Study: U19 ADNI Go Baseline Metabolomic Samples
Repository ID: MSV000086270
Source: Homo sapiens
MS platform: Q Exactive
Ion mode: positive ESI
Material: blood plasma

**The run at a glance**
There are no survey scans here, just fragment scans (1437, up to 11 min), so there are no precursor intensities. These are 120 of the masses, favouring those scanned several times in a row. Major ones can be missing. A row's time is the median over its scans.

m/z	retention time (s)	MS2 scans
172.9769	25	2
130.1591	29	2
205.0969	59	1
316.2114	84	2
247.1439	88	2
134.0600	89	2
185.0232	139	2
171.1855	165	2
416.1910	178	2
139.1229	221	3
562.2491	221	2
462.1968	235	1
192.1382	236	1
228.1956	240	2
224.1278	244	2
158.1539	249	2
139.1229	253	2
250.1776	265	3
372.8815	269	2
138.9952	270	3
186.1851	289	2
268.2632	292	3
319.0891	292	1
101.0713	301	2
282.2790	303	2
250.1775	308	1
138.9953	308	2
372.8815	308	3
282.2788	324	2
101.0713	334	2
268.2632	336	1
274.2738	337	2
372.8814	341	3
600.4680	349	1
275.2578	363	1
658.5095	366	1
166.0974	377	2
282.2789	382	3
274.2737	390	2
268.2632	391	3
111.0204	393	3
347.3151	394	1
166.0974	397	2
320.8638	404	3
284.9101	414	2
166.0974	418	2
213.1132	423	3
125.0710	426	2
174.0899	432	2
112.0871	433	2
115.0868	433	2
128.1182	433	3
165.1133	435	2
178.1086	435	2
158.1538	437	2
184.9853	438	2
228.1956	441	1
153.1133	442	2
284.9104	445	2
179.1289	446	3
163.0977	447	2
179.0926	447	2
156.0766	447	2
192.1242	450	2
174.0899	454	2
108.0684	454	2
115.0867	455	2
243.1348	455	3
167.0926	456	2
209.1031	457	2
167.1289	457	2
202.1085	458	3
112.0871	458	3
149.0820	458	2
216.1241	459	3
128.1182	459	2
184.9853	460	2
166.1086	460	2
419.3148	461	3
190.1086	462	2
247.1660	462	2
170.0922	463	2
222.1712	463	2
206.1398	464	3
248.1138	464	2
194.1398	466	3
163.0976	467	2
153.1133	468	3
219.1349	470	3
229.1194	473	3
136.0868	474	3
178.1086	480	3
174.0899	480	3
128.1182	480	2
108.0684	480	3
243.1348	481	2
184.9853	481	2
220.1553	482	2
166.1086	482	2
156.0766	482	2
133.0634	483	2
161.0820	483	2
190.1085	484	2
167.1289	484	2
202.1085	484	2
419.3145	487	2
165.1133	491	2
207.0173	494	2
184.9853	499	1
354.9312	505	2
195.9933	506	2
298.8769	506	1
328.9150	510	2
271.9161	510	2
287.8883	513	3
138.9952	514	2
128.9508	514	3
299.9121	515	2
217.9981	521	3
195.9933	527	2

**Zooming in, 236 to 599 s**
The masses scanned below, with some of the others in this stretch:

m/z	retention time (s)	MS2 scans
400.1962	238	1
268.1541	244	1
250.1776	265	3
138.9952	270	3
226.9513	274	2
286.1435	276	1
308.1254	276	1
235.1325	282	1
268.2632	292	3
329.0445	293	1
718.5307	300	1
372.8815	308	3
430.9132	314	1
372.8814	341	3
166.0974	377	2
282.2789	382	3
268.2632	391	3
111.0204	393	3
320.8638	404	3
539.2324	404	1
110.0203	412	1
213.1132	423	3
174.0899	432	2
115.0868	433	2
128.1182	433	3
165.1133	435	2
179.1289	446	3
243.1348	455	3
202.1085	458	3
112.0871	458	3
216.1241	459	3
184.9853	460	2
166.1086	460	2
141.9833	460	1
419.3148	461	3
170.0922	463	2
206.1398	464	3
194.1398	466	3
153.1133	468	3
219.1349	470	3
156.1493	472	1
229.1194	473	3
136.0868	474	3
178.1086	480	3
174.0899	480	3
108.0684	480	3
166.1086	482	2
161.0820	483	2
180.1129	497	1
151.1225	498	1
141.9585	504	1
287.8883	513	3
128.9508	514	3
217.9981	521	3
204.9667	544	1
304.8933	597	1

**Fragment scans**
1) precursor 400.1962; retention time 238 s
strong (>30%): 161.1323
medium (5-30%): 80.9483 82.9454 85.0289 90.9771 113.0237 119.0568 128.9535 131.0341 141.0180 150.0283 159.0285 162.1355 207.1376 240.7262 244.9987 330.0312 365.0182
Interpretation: Tentatively CC(C)Cc1ccc(C(C)C(=O)OC2OC(C(=O)O)C(O)C(O)C2O)cc1 or a related isomer (C19H26O8, [M+NH4]+). This scan alone may not settle the call.
Peaks: 85.0289 C4H5O2+; 113.0237 C5H5O3+; 131.0341 C5H7O4+; 141.0180 C6H5O4+; 159.0285 C6H7O5+; 161.1323 C12H17+; 207.1376 C13H19O2+

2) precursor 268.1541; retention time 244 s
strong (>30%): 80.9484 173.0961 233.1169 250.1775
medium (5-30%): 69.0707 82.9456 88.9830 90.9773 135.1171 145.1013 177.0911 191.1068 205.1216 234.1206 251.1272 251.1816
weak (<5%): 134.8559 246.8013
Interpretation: Ion C14H22NO4+, likely [M+NH4]+ of C14H18O4; structure open. This scan alone may not settle the call.
Peaks: 69.0707 C5H9+; 135.1171 C10H15+; 145.1013 C11H13+; 173.0961 C12H13O+; 177.0911 C11H13O2+; 191.1068 C12H15O2+; 205.1216 C13H17O2+; 233.1169 C14H17O3+; 251.1272 C14H19O4+

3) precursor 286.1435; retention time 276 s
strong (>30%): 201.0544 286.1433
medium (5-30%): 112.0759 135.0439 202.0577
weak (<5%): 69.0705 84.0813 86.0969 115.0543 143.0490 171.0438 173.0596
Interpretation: C17H19NO3, seen as [M+H]+. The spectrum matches Piperine, O=C(C=CC=Cc1ccc2c(c1)OCO2)N1CCCCC1 (MSI level 2).
Peaks: 84.0813 C5H10N+ tetrahydropyridinium (piperidine type); 86.0969 C5H12N+ (*N1CCCCC1); 112.0759 C6H10NO+ (*C(=O)N1CCCCC1); 115.0543 C9H7+; 135.0439 C8H7O2+; 143.0490 C10H7O+; 171.0438 C11H7O2+; 173.0596 C11H9O2+ (*C=CC=Cc1ccc2c(c1)OCO2); 201.0544 C12H9O3+ (*C(=O)C=CC=Cc1ccc2c(c1)OCO2); 286.1433 C17H20NO3+ precursor

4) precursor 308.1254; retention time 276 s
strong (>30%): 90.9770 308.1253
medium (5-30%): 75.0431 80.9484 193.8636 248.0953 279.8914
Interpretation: Comes out with scan 3, and together they fit one molecule, C17H19NO3, as [M+H]+ there and [M+Na]+ here. The ion is then C17H19NNaO3+.

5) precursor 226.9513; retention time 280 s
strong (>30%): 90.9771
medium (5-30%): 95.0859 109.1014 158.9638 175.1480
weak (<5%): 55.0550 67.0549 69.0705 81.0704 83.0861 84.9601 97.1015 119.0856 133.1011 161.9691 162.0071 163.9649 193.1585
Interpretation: Reads as salt cluster ion.

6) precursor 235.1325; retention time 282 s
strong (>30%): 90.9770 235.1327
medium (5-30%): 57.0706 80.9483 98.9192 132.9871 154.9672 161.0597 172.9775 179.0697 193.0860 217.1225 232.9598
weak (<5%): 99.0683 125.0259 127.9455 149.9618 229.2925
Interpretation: The ion is C14H19O3+. This scan alone may not settle the call.

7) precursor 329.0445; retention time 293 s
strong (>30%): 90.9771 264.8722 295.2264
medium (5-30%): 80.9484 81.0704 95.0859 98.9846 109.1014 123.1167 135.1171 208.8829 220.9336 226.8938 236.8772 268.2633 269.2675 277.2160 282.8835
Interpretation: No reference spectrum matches. Formula: undetermined. Small ions: 123.1167 C9H15+, 109.1014 C8H13+, 95.0859 C7H11+.

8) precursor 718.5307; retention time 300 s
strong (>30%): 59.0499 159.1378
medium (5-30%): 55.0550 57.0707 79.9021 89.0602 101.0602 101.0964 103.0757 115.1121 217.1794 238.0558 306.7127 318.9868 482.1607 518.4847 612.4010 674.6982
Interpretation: Ion C35H76NO13+, likely [M+NH4]+ of C35H72O13; structure open. Likely class: Organooxygen compounds. This scan alone may not settle the call.
Peaks: 55.0550 C4H7+; 57.0707 C4H9+; 59.0499 C3H7O+; 89.0602 C4H9O2+; 101.0602 C5H9O2+; 101.0964 C6H13O+; 103.0757 C5H11O2+; 115.1121 C7H15O+; 159.1378 C9H19O2+; 217.1794 C12H25O3+; 238.0558 C7H12NO8+

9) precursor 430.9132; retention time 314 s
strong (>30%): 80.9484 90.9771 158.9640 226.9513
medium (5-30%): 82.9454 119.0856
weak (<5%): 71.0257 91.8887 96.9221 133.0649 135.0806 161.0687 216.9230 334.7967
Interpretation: Reads as salt cluster ion.

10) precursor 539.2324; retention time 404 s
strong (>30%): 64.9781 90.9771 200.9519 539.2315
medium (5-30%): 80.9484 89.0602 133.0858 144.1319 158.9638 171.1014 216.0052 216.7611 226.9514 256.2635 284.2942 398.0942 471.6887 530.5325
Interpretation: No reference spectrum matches. Formula: undetermined. Small ions: 171.1014 C9H15O3+, 133.0858 C6H13O3+, 89.0602 C4H9O2+.

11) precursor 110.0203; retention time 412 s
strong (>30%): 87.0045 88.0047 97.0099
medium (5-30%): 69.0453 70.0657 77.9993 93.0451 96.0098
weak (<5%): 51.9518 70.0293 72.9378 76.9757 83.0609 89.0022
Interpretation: Reads as inorganic or metal-containing ion. This scan alone may not settle the call.

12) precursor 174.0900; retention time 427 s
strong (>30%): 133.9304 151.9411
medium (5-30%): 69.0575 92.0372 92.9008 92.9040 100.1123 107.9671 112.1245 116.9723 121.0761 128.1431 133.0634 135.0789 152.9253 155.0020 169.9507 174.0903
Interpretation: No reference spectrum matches. Formula: undetermined.

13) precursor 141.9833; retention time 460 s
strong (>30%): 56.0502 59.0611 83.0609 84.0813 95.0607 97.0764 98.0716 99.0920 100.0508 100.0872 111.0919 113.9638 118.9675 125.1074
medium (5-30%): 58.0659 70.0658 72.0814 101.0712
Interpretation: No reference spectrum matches. Formula: undetermined.

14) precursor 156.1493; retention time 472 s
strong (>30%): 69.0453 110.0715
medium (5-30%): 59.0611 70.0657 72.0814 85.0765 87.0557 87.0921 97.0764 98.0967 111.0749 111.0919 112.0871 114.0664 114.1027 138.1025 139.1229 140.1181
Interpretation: Ion C8H18N3+, likely [M+H]+ of C8H17N3; structure open. Much of the strong signal is not assigned to this ion.

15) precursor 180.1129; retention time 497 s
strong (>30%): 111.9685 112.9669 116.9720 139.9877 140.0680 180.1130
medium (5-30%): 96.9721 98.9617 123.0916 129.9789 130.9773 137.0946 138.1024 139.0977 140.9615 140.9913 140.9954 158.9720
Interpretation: Ion formula probably C9H14N3O+. The call may need more than this one scan. Much of the strong signal is not assigned to this ion.

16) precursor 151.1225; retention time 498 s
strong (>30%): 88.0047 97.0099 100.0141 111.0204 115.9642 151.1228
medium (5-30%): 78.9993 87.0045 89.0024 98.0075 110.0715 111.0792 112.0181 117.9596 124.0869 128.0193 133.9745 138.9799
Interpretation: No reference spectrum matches. Formula: undetermined.

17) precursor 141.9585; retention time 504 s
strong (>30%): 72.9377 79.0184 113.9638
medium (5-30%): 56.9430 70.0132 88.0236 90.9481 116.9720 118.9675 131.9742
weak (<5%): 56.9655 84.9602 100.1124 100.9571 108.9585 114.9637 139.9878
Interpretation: Reads as inorganic or metal-containing ion.

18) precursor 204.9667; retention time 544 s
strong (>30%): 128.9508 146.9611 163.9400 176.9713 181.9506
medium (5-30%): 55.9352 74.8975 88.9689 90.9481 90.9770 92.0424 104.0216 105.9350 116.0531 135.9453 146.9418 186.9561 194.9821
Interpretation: Reads as inorganic or metal-containing ion.

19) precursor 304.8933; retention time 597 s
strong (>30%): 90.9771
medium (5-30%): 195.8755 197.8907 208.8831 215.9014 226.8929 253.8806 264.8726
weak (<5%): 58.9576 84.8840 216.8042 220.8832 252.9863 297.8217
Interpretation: Reads as inorganic or metal-containing ion.

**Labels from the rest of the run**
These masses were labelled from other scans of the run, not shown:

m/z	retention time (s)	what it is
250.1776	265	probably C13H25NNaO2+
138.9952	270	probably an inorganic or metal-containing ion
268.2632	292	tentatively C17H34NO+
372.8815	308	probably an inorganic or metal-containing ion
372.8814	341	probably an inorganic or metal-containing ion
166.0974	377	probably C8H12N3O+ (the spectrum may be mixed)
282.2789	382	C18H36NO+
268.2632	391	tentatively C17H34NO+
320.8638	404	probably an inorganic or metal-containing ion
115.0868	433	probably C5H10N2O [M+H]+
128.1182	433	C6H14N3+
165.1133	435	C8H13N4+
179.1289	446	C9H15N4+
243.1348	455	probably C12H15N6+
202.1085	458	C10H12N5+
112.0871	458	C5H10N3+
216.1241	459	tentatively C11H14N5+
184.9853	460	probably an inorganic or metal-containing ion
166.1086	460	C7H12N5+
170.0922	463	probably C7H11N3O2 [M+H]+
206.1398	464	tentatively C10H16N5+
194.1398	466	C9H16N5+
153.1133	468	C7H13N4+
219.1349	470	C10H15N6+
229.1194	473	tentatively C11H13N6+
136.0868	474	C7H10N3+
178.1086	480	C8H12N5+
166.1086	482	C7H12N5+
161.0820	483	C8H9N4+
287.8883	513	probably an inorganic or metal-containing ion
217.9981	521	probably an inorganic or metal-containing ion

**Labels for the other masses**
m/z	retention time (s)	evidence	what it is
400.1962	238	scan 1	tentatively CC(C)Cc1ccc(C(C)C(=O)OC2OC(C(=O)O)C(O)C(O)C2O)cc1 or an isomer, C19H26O8 [M+NH4]+
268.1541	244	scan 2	probably C14H18O4 [M+NH4]+
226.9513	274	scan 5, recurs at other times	probably a salt cluster ion (perhaps background, or a peak's tail)
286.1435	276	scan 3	putatively Piperine, C17H19NO3 [M+H]+
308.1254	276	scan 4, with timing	probably [M+Na]+ of the molecule that gives 286.1435 (putatively Piperine)
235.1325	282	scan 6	probably C14H19O3+
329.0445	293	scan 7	unknown
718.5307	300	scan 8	probably C35H72O13 [M+NH4]+
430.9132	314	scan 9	probably a salt cluster ion
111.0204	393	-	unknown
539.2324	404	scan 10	unknown
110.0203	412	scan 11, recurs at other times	probably an inorganic or metal-containing ion (perhaps background, or a peak's tail)
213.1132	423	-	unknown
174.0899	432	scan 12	unknown
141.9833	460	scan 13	unknown
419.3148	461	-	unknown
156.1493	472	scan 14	probably C8H17N3 [M+H]+ (the spectrum may be mixed)
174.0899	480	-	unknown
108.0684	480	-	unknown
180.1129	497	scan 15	tentatively C9H14N3O+ (the spectrum may be mixed)
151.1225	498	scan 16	unknown
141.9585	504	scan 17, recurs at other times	probably an inorganic or metal-containing ion (perhaps background, or a peak's tail)
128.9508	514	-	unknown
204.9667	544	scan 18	probably an inorganic or metal-containing ion
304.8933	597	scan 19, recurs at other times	probably an inorganic or metal-containing ion (perhaps background, or a peak's tail)

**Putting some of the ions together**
- At 276 s, 2 masses probably come from one molecule, putatively Piperine (C17H19NO3): 286.1435 [M+H]+ and 308.1254 [M+Na]+.